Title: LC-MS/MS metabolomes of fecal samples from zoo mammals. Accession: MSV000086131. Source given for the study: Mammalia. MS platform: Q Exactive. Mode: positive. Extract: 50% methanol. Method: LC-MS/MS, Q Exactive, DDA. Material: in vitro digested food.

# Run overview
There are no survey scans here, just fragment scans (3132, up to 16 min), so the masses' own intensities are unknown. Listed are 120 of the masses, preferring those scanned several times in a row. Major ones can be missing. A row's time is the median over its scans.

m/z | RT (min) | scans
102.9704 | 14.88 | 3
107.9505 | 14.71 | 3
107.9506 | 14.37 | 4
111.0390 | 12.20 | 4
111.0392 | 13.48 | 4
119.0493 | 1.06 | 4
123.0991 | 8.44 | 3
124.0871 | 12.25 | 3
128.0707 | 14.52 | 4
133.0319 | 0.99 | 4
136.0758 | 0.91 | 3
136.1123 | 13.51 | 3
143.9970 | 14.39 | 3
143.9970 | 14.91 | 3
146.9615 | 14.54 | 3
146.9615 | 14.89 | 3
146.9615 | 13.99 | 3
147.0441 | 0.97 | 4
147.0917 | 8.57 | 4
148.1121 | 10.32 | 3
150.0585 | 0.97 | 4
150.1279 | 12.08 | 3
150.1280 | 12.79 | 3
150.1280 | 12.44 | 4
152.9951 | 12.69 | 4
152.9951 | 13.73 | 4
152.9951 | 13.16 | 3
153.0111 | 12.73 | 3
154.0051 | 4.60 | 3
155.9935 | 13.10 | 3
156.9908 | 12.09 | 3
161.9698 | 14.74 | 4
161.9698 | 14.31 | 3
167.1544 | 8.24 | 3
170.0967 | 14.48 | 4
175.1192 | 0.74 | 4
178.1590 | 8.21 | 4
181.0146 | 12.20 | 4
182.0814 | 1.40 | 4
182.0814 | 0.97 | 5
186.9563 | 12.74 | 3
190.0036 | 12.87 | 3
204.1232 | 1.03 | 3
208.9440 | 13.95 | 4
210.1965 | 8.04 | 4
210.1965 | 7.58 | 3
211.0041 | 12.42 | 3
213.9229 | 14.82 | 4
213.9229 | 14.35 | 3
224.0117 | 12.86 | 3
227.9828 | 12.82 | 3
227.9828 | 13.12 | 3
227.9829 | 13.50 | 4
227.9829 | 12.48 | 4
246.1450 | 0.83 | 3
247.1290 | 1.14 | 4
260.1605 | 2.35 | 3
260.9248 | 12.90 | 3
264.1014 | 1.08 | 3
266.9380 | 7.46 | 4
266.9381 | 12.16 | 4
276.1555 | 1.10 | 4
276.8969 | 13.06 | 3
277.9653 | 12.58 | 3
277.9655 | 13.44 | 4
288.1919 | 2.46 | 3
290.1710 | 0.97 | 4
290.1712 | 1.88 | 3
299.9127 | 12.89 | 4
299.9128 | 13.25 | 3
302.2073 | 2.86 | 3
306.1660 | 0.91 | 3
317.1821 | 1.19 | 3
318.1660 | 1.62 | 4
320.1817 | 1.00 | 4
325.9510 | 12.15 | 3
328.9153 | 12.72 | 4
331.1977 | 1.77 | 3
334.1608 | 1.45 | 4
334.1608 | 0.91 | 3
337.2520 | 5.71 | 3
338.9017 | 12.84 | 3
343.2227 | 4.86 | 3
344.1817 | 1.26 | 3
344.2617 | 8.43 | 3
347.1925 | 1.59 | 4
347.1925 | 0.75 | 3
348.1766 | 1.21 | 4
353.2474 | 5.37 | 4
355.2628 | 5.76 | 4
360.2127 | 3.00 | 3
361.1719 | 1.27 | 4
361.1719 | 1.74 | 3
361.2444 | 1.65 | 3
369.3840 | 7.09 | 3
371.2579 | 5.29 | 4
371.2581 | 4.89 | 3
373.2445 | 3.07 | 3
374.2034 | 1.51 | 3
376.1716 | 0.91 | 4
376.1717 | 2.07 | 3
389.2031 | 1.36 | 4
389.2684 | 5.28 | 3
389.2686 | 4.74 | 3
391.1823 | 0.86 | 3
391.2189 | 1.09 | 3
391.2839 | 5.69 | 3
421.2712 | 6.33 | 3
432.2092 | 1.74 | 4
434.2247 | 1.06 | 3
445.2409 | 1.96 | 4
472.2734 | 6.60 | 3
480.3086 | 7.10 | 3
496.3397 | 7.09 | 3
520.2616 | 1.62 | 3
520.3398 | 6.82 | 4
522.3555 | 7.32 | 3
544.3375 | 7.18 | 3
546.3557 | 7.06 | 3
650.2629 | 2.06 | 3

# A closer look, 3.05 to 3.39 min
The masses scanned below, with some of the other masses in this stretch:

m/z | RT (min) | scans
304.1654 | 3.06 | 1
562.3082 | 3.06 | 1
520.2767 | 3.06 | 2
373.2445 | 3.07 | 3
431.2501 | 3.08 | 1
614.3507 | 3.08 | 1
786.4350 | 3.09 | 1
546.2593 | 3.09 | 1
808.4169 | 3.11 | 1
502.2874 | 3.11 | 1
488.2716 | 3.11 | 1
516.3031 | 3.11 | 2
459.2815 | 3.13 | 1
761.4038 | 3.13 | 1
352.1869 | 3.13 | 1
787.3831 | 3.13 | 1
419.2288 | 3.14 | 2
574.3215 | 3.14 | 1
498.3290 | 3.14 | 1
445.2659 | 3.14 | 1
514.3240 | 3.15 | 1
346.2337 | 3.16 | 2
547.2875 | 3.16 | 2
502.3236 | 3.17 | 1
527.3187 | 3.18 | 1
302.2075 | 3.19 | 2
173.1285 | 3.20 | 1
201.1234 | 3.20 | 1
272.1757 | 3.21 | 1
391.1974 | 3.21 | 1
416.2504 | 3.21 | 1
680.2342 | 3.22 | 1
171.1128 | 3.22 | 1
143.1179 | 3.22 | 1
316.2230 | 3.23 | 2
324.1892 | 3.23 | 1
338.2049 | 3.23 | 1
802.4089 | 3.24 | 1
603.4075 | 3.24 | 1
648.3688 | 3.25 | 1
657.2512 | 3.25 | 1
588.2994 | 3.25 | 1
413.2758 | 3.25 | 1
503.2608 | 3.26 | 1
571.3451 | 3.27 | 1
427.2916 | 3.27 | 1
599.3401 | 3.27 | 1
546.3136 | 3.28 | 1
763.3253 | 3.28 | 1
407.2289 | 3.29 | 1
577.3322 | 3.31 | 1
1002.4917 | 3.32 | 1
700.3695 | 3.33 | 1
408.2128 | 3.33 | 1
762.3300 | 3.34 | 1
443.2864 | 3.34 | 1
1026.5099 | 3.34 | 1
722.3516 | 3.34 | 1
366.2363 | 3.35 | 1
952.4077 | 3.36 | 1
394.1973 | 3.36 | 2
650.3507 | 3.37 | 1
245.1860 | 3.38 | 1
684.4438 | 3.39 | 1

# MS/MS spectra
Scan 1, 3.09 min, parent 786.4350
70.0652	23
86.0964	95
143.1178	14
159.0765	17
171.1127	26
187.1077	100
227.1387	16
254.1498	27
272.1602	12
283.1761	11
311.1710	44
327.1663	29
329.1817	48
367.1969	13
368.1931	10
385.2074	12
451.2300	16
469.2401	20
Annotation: Tentative composition C34H60N9O12+.
Peaks: m/z 329.1817 C14H25N4O5+ | m/z 327.1663 C14H23N4O5+ | m/z 272.1602 C12H22N3O4+ | m/z 254.1498 C12H20N3O3+ | m/z 227.1387 C11H19N2O3+ | m/z 187.1077 C8H15N2O3+ | m/z 171.1127 C8H15N2O2+ | m/z 159.0765 C6H11N2O3+ | m/z 143.1178 C7H15N2O+ | m/z 86.0964 C5H12N+ | m/z 70.0652 C4H8N+

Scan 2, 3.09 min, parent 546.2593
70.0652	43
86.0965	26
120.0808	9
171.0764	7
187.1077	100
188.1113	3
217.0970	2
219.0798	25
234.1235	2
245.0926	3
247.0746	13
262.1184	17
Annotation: Tentative composition C23H40N5O8S+. This spectrum alone may not be enough to confirm it.
Peaks: m/z 262.1184 C13H16N3O3+ | m/z 187.1077 C8H15N2O3+ | m/z 171.0764 C7H11N2O3+ | m/z 120.0808 C8H10N+ | m/z 86.0965 C5H12N+ | m/z 70.0652 C4H8N+

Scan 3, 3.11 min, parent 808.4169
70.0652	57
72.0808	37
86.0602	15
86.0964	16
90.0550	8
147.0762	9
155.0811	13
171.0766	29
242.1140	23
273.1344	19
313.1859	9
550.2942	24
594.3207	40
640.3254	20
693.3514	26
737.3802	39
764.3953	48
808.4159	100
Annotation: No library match. No formula scored well. Low-mass fragments fit 171.0766 C7H11N2O3+, 155.0811 C7H11N2O2+, 147.0762 C5H11N2O3+, 90.0550 C3H8NO2+, 86.0964 C5H12N+, 86.0602 C4H8NO+, 72.0808 C4H10N+, 70.0652 C4H8N+. Often a marker: 86.0964 (leucine or isoleucine immonium), 70.0652 (proline immonium); isomers are possible.

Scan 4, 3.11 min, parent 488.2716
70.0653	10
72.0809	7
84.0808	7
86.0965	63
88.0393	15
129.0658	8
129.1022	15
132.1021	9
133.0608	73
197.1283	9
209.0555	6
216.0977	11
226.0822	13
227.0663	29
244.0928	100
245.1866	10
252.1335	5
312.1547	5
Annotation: Tentatively Asp-Leu-Leu-Gln, CC(C)CC(NC(=O)C(N)CC(=O)O)C(=O)NC(CC(C)C)C(=O)NC(CCC(N)=O)C(=O)O or a related isomer (C21H37N5O8, [M+H]+).
Peaks: m/z 312.1547 C14H22N3O5+ | m/z 252.1335 C12H18N3O3+ | m/z 245.1866 C12H25N2O3+ | m/z 244.0928 C9H14N3O5+ | m/z 227.0663 C9H11N2O5+ | m/z 226.0822 C9H12N3O4+ | m/z 216.0977 C8H14N3O4+ | m/z 209.0555 C9H9N2O4+ | m/z 197.1283 C10H17N2O2+ | m/z 133.0608 C4H9N2O3+ | m/z 132.1021 C6H14NO2+ | m/z 129.1022 C6H13N2O+ | m/z 129.0658 C5H9N2O2+ | m/z 88.0393 C3H6NO2+ | m/z 86.0965 C5H12N+ | m/z 84.0808 C5H10N+ | m/z 72.0809 C4H10N+ | m/z 70.0653 C4H8N+

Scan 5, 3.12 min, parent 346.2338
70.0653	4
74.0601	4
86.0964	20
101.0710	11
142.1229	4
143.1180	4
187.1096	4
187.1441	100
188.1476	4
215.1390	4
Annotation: Likely formula C16H31N3O5 ([M+H]+, ion C16H32N3O5+). Class: Polypeptides.
Peaks: m/z 187.1441 C9H19N2O2+ | m/z 143.1180 C7H15N2O+ | m/z 101.0710 C4H9N2O+ | m/z 86.0964 C5H12N+ | m/z 74.0601 C3H8NO+ | m/z 70.0653 C4H8N+
Possible structures for C16H31N3O5 [M+H]+ (probability): Thr-Ile-Ile, CCC(C)C(NC(=O)C(NC(=O)C(N)C(C)O)C(C)CC)C(=O)O 0.13 | Thr-Ile-Leu, CCC(C)C(NC(=O)C(N)C(C)O)C(=O)NC(CC(C)C)C(=O)O 0.07 | Thr-Leu-Ile, CCC(C)C(NC(=O)C(CC(C)C)NC(=O)C(N)C(C)O)C(=O)O 0.05 | something else 0.75

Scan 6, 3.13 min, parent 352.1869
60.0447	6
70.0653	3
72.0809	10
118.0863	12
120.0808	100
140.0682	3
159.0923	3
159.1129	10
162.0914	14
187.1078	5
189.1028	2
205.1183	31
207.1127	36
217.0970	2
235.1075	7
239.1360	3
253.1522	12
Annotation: Likely Phe-Ser-Val, CC(C)C(NC(=O)C(CO)NC(=O)C(N)Cc1ccccc1)C(=O)O or a close isomer (C17H25N3O5, [M+H]+). Class: Carboxylic acids and derivatives.
Peaks: m/z 235.1075 C12H15N2O3+ | m/z 207.1127 C11H15N2O2+ | m/z 205.1183 C8H17N2O4+ | m/z 187.1078 C8H15N2O3+ | m/z 162.0914 C10H12NO+ | m/z 159.1129 C7H15N2O2+ | m/z 120.0808 C8H10N+ | m/z 118.0863 C5H12NO2+ | m/z 72.0809 C4H10N+ | m/z 60.0447 C2H6NO+

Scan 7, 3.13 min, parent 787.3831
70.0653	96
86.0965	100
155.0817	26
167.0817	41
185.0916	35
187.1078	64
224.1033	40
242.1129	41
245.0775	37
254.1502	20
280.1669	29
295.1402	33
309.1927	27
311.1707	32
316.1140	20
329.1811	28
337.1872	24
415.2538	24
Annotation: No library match. No formula scored well. Low-mass fragments fit 167.0817 C8H11N2O2+, 155.0817 C7H11N2O2+, 86.0965 C5H12N+, 70.0653 C4H8N+. Often a marker: 86.0965 (leucine or isoleucine immonium), 70.0653 (proline immonium); isomers are possible.

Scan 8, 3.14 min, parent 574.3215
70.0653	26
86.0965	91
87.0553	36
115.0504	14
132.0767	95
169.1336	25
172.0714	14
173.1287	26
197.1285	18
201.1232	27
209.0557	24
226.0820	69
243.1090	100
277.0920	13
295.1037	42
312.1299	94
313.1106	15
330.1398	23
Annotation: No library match. Tentative formulas, best first: C27H45N5NaO7+ 0.28. Low-mass fragments fit 173.1287 C8H17N2O2+, 172.0714 C6H10N3O3+, 169.1336 C9H17N2O+, 115.0504 C4H7N2O2+, 87.0553 C3H7N2O+, 86.0965 C5H12N+, 70.0653 C4H8N+. Often a marker: 70.0653 (proline immonium); isomers are possible.

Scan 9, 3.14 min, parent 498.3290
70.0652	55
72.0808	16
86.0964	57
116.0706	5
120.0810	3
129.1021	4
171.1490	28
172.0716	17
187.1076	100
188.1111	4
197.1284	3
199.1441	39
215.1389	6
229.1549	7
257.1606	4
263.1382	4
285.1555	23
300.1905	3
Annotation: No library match. Tentative formulas, best first: C24H44N5O6+ 0.25. Low-mass fragments fit 172.0716 C6H10N3O3+, 171.1490 C9H19N2O+, 116.0706 C5H10NO2+, 86.0964 C5H12N+, 72.0808 C4H10N+, 70.0652 C4H8N+. Often a marker: 86.0964 (leucine or isoleucine immonium), 70.0652 (proline immonium); isomers are possible.

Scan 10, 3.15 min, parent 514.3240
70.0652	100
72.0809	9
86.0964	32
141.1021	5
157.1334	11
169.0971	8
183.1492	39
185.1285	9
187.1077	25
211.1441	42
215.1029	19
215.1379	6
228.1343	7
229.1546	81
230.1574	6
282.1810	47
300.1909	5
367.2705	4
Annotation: Likely formula C24H43N5O7 ([M+H]+, ion C24H44N5O7+). Class: Polypeptides.
Peaks: m/z 367.2705 C19H35N4O3+ | m/z 300.1909 C14H26N3O4+ | m/z 282.1810 C14H24N3O3+ | m/z 229.1546 C11H21N2O3+ | m/z 228.1343 C10H18N3O3+ | m/z 215.1029 C9H15N2O4+ | m/z 211.1441 C11H19N2O2+ | m/z 187.1077 C8H15N2O3+ | m/z 185.1285 C9H17N2O2+ | m/z 183.1492 C10H19N2O+ | m/z 169.0971 C8H13N2O2+ | m/z 157.1334 C8H17N2O+ | m/z 141.1021 C7H13N2O+ | m/z 86.0964 C5H12N+ | m/z 72.0809 C4H10N+ | m/z 70.0652 C4H8N+

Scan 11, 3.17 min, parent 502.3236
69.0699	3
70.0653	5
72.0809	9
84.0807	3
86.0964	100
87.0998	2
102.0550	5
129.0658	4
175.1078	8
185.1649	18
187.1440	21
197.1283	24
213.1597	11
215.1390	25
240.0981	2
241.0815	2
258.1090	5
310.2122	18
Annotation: Tentative composition C23H44N5O7+.
Peaks: m/z 310.2122 C16H28N3O3+ | m/z 258.1090 C10H16N3O5+ | m/z 215.1390 C10H19N2O3+ | m/z 213.1597 C11H21N2O2+ | m/z 197.1283 C10H17N2O2+ | m/z 187.1440 C9H19N2O2+ | m/z 185.1649 C10H21N2O+ | m/z 175.1078 C7H15N2O3+ | m/z 129.0658 C5H9N2O2+ | m/z 102.0550 C4H8NO2+ | m/z 86.0964 C5H12N+ | m/z 72.0809 C4H10N+ | m/z 70.0653 C4H8N+

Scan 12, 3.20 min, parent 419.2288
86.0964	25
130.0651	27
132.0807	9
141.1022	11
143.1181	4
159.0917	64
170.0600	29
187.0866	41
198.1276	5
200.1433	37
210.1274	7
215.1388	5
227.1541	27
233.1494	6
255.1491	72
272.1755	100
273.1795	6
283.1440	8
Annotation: Tentatively CCC(C)C(NC(=O)C(N)Cc1c[nH]c2ccccc12)C(=O)NC(C(=O)O)C(C)O or a related isomer (C21H30N4O5, [M+H]+).
Peaks: m/z 283.1440 C17H19N2O2+ | m/z 272.1755 C16H22N3O+ | m/z 255.1491 C16H19N2O+ | m/z 233.1494 C10H21N2O4+ | m/z 227.1541 C15H19N2+ | m/z 215.1388 C10H19N2O3+ | m/z 210.1274 C15H16N+ | m/z 200.1433 C14H18N+ | m/z 198.1276 C14H16N+ | m/z 187.0866 C11H11N2O+ | m/z 170.0600 C11H8NO+ | m/z 159.0917 C10H11N2+ | m/z 143.1181 C7H15N2O+ | m/z 141.1022 C7H13N2O+ | m/z 132.0807 C9H10N+ | m/z 130.0651 C9H8N+ | m/z 86.0964 C5H12N+

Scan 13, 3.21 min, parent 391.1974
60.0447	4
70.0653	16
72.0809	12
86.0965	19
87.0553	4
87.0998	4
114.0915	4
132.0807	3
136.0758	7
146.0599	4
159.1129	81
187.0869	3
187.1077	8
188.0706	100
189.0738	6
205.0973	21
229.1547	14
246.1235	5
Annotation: Likely formula C19H26N4O5 ([M+H]+, ion C19H27N4O5+).
Peaks: m/z 246.1235 C13H16N3O2+ | m/z 229.1547 C11H21N2O3+ | m/z 205.0973 C11H13N2O2+ | m/z 188.0706 C11H10NO2+ | m/z 187.1077 C8H15N2O3+ | m/z 159.1129 C7H15N2O2+ | m/z 146.0599 C9H8NO+ | m/z 136.0758 C8H10NO+ | m/z 114.0915 C6H12NO+ | m/z 86.0965 C5H12N+ | m/z 72.0809 C4H10N+ | m/z 70.0653 C4H8N+
Possible structures for C19H26N4O5 [M+H]+ (probability): CC(C)C(N)C(=O)NC(CO)C(=O)NC(Cc1c[nH]c2ccccc12)C(=O)O 0.21 | CC(C)C(NC(=O)C(N)CO)C(=O)NC(Cc1c[nH]c2ccccc12)C(=O)O 0.03 | something else 0.76

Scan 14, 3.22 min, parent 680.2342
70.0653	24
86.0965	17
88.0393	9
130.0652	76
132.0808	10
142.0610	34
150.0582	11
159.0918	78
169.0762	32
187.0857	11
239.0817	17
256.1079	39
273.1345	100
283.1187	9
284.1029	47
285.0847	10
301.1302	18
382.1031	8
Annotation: Tentatively CSCCC(NC(=O)C(CC(=O)O)NC(=O)C(CC(=O)O)NC(=O)C(Cc1c[nH]c2ccccc12)NC(=O)C(N)CC(N)=O)C(=O)O or a related isomer (C28H37N7O11S, [M+H]+). Class: Polypeptides.
Peaks: m/z 187.0857 C11H11N2O+ | m/z 159.0918 C10H11N2+ | m/z 150.0582 C5H12NO2S+ | m/z 142.0610 C5H8N3O2+ | m/z 132.0808 C9H10N+ | m/z 130.0652 C9H8N+ | m/z 88.0393 C3H6NO2+ | m/z 86.0965 C5H12N+ | m/z 70.0653 C4H8N+

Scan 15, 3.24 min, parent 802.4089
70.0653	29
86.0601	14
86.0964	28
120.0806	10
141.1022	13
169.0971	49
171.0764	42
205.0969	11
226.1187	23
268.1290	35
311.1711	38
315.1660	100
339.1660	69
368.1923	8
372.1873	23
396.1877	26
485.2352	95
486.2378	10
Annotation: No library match. No formula scored well. Low-mass fragments fit 171.0764 C7H11N2O3+, 169.0971 C8H13N2O2+, 141.1022 C7H13N2O+, 120.0806 C8H10N+, 86.0964 C5H12N+, 86.0601 C4H8NO+, 70.0653 C4H8N+. Often a marker: 86.0964 (leucine or isoleucine immonium), 70.0653 (proline immonium); isomers are possible.

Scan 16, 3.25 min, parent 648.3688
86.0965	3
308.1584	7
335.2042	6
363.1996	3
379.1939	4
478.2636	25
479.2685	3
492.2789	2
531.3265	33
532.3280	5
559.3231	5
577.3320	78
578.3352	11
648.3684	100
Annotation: Likely formula C29H51N7O8 ([M+Na]+, ion C29H51N7NaO8+). Class: Polypeptides.
Peaks: m/z 648.3684 C29H51N7NaO8+ precursor | m/z 577.3320 C26H46N6NaO7+ (C3H5NO lost) | m/z 531.3265 C25H44N6NaO5+ | m/z 379.1939 C13H27N6O7+ | m/z 335.2042 C12H27N6O5+ | m/z 86.0965 C5H12N+

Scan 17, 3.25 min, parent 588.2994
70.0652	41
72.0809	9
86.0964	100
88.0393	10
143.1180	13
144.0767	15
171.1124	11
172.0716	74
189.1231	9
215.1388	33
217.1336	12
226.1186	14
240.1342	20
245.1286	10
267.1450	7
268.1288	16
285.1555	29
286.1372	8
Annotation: Tentative composition C24H42N7O10+.
Peaks: m/z 285.1555 C12H21N4O4+ | m/z 268.1288 C12H18N3O4+ | m/z 267.1450 C12H19N4O3+ | m/z 245.1286 C14H17N2O2+ | m/z 240.1342 C11H18N3O3+ | m/z 226.1186 C10H16N3O3+ | m/z 217.1336 C13H17N2O+ | m/z 215.1388 C10H19N2O3+ | m/z 189.1231 C8H17N2O3+ | m/z 172.0716 C6H10N3O3+ | m/z 171.1124 C8H15N2O2+ | m/z 144.0767 C5H10N3O2+ | m/z 143.1180 C7H15N2O+ | m/z 88.0393 C3H6NO2+ | m/z 86.0964 C5H12N+ | m/z 72.0809 C4H10N+ | m/z 70.0652 C4H8N+
Possible structures for C24H41N7O10 [M+H]+ (probability): CCC(C)C(NC(=O)C(CC(N)=O)NC(=O)CN)C(=O)NC(CC(=O)O)C(=O)NCC(=O)NC(CC(C)C)C(=O)O (in silico) 0.09 | CCC(C)C(NC(=O)C(CC(=O)O)NC(=O)C(NC(=O)C(CC(N)=O)NC(=O)CN)C(C)CC)C(=O)NCC(=O)O (in silico) 0.03 | something else 0.88

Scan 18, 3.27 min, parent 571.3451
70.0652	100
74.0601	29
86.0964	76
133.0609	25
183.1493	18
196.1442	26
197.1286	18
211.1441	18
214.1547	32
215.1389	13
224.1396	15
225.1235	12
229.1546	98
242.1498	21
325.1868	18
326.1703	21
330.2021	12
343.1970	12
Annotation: Likely formula C26H46N6O8 ([M+H]+, ion C26H47N6O8+).
Peaks: m/z 343.1970 C15H27N4O5+ | m/z 330.2021 C15H28N3O5+ | m/z 326.1703 C15H24N3O5+ | m/z 325.1868 C15H25N4O4+ | m/z 242.1498 C11H20N3O3+ | m/z 229.1546 C11H21N2O3+ | m/z 225.1235 C11H17N2O3+ | m/z 224.1396 C11H18N3O2+ | m/z 215.1389 C10H19N2O3+ | m/z 214.1547 C10H20N3O2+ | m/z 211.1441 C11H19N2O2+ | m/z 197.1286 C10H17N2O2+ | m/z 196.1442 C10H18N3O+ | m/z 183.1493 C10H19N2O+ | m/z 133.0609 C4H9N2O3+ | m/z 86.0964 C5H12N+ | m/z 74.0601 C3H8NO+ | m/z 70.0652 C4H8N+

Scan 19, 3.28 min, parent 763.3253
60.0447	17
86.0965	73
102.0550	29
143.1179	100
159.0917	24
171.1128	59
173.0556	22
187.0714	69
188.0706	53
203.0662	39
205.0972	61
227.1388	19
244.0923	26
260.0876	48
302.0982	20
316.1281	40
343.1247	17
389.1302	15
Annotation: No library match. No formula scored well. Low-mass fragments fit 173.0556 C6H9N2O4+, 171.1128 C8H15N2O2+, 159.0917 C10H11N2+, 143.1179 C7H15N2O+, 102.0550 C4H8NO2+, 86.0965 C5H12N+, 60.0447 C2H6NO+. Often a marker: 159.0917 (tryptophan immonium), 86.0965 (leucine or isoleucine immonium); isomers are possible.

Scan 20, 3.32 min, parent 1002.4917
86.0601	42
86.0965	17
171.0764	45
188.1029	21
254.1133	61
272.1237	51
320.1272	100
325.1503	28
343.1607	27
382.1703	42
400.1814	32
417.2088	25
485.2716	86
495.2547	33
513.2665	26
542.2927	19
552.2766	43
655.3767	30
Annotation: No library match. No formula scored well. Low-mass fragments fit 171.0764 C7H11N2O3+, 86.0965 C5H12N+, 86.0601 C4H8NO+. Often a marker: 86.0965 (leucine or isoleucine immonium); isomers are possible.

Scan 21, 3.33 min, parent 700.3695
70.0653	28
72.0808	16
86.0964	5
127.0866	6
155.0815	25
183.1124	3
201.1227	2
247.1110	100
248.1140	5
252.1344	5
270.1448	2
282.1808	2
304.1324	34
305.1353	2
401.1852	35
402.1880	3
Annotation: Likely formula C31H53N7O9S ([M+H]+, ion C31H54N7O9S+).
Peaks: m/z 252.1344 C12H18N3O3+ | m/z 155.0815 C7H11N2O2+ | m/z 127.0866 C6H11N2O+ | m/z 86.0964 C5H12N+ | m/z 72.0808 C4H10N+ | m/z 70.0653 C4H8N+
Possible structures for C31H53N7O9S [M+H]+ (probability): CSCCC(NC(=O)C1CCCN1C(=O)CNC(=O)C1CCCN1C(=O)C(NC(=O)C(NC(=O)C(N)C(C)C)C(C)O)C(C)C)C(=O)O (in silico) 0.16 | something else 0.84

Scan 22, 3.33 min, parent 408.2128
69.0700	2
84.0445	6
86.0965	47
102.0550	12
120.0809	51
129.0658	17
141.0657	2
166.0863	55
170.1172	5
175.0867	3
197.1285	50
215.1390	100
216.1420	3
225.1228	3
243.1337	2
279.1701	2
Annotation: Tentatively Glu-Ile-Phe, CCC(C)C(NC(=O)C(N)CCC(=O)O)C(=O)NC(Cc1ccccc1)C(=O)O or a related isomer (C20H29N3O6, [M+H]+). Class: Polypeptides.
Peaks: m/z 215.1390 C10H19N2O3+ | m/z 197.1285 C10H17N2O2+ | m/z 170.1172 C9H16NO2+ | m/z 166.0863 C9H12NO2+ | m/z 129.0658 C5H9N2O2+ | m/z 120.0809 C8H10N+ | m/z 102.0550 C4H8NO2+ | m/z 86.0965 C5H12N+ | m/z 84.0445 C4H6NO+

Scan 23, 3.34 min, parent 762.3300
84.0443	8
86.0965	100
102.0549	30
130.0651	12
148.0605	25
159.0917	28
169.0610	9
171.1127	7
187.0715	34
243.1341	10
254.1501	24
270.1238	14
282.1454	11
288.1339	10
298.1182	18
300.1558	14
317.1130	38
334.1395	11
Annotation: Likely formula C34H47N7O13 ([M+H]+, ion C34H48N7O13+). Class: Polypeptides.
Peaks: m/z 334.1395 C16H20N3O5+ | m/z 317.1130 C16H17N2O5+ | m/z 298.1182 C16H16N3O3+ | m/z 288.1339 C15H18N3O3+ | m/z 270.1238 C15H16N3O2+ | m/z 254.1501 C12H20N3O3+ | m/z 243.1341 C11H19N2O4+ | m/z 187.0715 C7H11N2O4+ | m/z 171.1127 C8H15N2O2+ | m/z 169.0610 C7H9N2O3+ | m/z 159.0917 C10H11N2+ | m/z 148.0605 C5H10NO4+ | m/z 130.0651 C9H8N+ | m/z 102.0549 C4H8NO2+ | m/z 86.0965 C5H12N+ | m/z 84.0443 C4H6NO+
Possible structures for C34H47N7O13 [M+H]+ (probability): CCC(C)C(NC(=O)CNC(=O)C(N)CCC(=O)O)C(=O)NC(CCC(=O)O)C(=O)NC(Cc1c[nH]c2ccccc12)C(=O)NC(CCC(=O)O)C(=O)O (in silico) 0.18 | something else 0.82

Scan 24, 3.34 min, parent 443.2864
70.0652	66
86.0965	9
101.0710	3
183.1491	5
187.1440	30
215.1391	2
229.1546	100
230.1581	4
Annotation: Likely formula C21H38N4O6 ([M+H]+, ion C21H39N4O6+).
Peaks: m/z 229.1546 C11H21N2O3+ | m/z 187.1440 C9H19N2O2+ | m/z 183.1491 C10H19N2O+ | m/z 86.0965 C5H12N+ | m/z 70.0652 C4H8N+

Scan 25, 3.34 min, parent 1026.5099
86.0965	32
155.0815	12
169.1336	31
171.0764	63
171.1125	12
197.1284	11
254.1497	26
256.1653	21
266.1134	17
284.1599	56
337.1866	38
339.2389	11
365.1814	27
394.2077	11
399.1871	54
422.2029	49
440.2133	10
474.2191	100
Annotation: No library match. No formula scored well. Low-mass fragments fit 171.1125 C8H15N2O2+, 171.0764 C7H11N2O3+, 169.1336 C9H17N2O+, 155.0815 C7H11N2O2+, 86.0965 C5H12N+. Often a marker: 86.0965 (leucine or isoleucine immonium); isomers are possible.

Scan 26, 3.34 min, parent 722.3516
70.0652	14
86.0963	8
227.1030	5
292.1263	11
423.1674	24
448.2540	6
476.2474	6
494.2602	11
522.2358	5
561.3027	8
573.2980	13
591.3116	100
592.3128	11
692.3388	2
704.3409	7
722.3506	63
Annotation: Appears at about the same time as scan 21, and the two masses fit one molecule, C31H53N7O9S, as [M+H]+ there and [M+Na]+ here. That would make the ion C31H53N7NaO9S+.
Peaks: m/z 722.3506 C31H53N7NaO9S+ precursor | m/z 704.3409 C31H51N7NaO8S+ (H2O lost) | m/z 591.3116 C26H44N6NaO8+ | m/z 292.1263 C12H19N3NaO4+ | m/z 227.1030 C10H15N2O4+ | m/z 86.0963 C5H12N+ | m/z 70.0652 C4H8N+

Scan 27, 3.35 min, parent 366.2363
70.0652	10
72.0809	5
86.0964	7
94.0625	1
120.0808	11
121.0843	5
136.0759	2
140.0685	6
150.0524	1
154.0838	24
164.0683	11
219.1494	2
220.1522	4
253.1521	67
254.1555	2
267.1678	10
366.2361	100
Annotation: Likely formula C17H33N3O4 ([M+Na]+, ion C17H33N3NaO4+).
Peaks: m/z 366.2361 C17H33N3NaO4+ precursor | m/z 267.1678 C12H24N2NaO3+ (C5H9NO lost) | m/z 253.1521 C11H22N2NaO3+ | m/z 164.0683 C7H11NNaO2+ | m/z 154.0838 C6H13NNaO2+ | m/z 140.0685 C5H11NNaO2+ | m/z 120.0808 C8H10N+ | m/z 86.0964 C5H12N+ | m/z 72.0809 C4H10N+ | m/z 70.0652 C4H8N+

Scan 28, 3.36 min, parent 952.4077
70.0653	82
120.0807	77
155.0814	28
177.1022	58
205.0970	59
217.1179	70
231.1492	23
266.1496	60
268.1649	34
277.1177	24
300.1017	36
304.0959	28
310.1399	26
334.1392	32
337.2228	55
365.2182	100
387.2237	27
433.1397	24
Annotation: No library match. No formula scored well. Low-mass fragments fit 155.0814 C7H11N2O2+, 120.0807 C8H10N+, 70.0653 C4H8N+. Often a marker: 120.0807 (phenylalanine immonium), 70.0653 (proline immonium); isomers are possible.

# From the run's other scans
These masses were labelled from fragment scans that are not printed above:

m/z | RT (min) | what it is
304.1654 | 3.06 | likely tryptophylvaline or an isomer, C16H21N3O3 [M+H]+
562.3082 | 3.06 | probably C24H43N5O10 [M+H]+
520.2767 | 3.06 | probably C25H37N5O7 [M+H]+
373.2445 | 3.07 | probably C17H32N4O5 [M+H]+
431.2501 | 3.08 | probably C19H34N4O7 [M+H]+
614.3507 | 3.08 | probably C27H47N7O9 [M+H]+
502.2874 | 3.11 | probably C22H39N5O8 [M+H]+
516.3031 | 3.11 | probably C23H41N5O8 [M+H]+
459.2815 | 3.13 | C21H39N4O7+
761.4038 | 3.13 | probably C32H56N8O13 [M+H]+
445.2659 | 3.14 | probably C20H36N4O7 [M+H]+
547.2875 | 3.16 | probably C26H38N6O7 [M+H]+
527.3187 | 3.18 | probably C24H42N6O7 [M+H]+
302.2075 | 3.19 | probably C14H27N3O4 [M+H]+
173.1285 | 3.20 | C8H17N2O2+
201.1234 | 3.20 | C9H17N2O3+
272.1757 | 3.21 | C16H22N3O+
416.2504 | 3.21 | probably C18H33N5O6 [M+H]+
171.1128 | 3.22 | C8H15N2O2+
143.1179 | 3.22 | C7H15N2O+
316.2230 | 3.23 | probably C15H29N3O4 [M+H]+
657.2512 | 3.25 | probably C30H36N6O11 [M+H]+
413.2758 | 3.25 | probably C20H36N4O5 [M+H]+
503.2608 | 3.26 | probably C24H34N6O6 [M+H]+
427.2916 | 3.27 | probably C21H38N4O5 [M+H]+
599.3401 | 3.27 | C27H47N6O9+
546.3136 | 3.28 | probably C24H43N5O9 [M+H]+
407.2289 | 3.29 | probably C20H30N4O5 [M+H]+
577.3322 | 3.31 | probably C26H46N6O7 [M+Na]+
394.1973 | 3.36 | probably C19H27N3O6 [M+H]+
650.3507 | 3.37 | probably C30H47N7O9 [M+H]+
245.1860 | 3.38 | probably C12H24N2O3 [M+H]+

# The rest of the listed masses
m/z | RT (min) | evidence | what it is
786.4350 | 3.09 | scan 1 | tentatively C34H60N9O12+
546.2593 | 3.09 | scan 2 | tentatively C23H40N5O8S+
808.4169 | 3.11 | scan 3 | unlabelled
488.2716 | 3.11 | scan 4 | tentatively Asp-Leu-Leu-Gln or an isomer, C21H37N5O8 [M+H]+
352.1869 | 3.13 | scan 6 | likely Phe-Ser-Val or an isomer, C17H25N3O5 [M+H]+
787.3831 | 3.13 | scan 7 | unlabelled
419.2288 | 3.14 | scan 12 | tentatively CCC(C)C(NC(=O)C(N)Cc1c[nH]c2ccccc12)C(=O)NC(C(=O)O)C(C)O or an isomer, C21H30N4O5 [M+H]+
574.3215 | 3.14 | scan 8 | unlabelled
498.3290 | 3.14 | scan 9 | unlabelled
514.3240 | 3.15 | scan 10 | probably C24H43N5O7 [M+H]+
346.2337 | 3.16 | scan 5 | probably C16H31N3O5 [M+H]+
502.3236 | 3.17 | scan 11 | tentatively C23H44N5O7+
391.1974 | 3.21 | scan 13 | probably C19H26N4O5 [M+H]+
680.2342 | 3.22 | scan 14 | tentatively CSCCC(NC(=O)C(CC(=O)O)NC(=O)C(CC(=O)O)NC(=O)C(Cc1c[nH]c2ccccc12)NC(=O)C(N)CC(N)=O)C(=O)O or an isomer, C28H37N7O11S [M+H]+
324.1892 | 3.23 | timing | probably [M+Na]+ of the molecule that gives 302.2075 (C14H27N3O4)
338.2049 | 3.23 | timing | probably [M+Na]+ of the molecule that gives 316.2230 (C15H29N3O4)
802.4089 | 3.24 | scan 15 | unlabelled
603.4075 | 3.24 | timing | probably [2M+H]+ of the molecule that gives 302.2075 (C14H27N3O4)
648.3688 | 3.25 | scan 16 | probably C29H51N7O8 [M+Na]+
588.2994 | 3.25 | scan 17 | tentatively C24H42N7O10+
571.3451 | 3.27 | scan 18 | probably C26H46N6O8 [M+H]+
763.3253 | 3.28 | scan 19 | unlabelled
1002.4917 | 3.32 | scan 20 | unlabelled
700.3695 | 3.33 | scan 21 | probably C31H53N7O9S [M+H]+
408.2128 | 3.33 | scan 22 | tentatively Glu-Ile-Phe or an isomer, C20H29N3O6 [M+H]+
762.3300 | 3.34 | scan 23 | probably C34H47N7O13 [M+H]+
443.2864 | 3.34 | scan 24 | probably C21H38N4O6 [M+H]+
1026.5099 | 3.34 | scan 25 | unlabelled
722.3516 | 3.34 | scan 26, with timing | probably [M+Na]+ of the molecule that gives 700.3695 (C31H53N7O9S)
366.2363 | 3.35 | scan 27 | probably C17H33N3O4 [M+Na]+
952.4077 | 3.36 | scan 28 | unlabelled
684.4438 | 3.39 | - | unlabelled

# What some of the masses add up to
- At 3.19 min, 3 masses probably come from one molecule, C14H27N3O4: 302.2075 [M+H]+, 324.1892 [M+Na]+ and 603.4075 [2M+H]+.
- At 3.23 min, 2 masses probably come from one molecule, C15H29N3O4: 316.2230 [M+H]+ and 338.2049 [M+Na]+.
- At 3.33 min, 2 masses probably come from one molecule, C31H53N7O9S: 700.3695 [M+H]+ and 722.3516 [M+Na]+.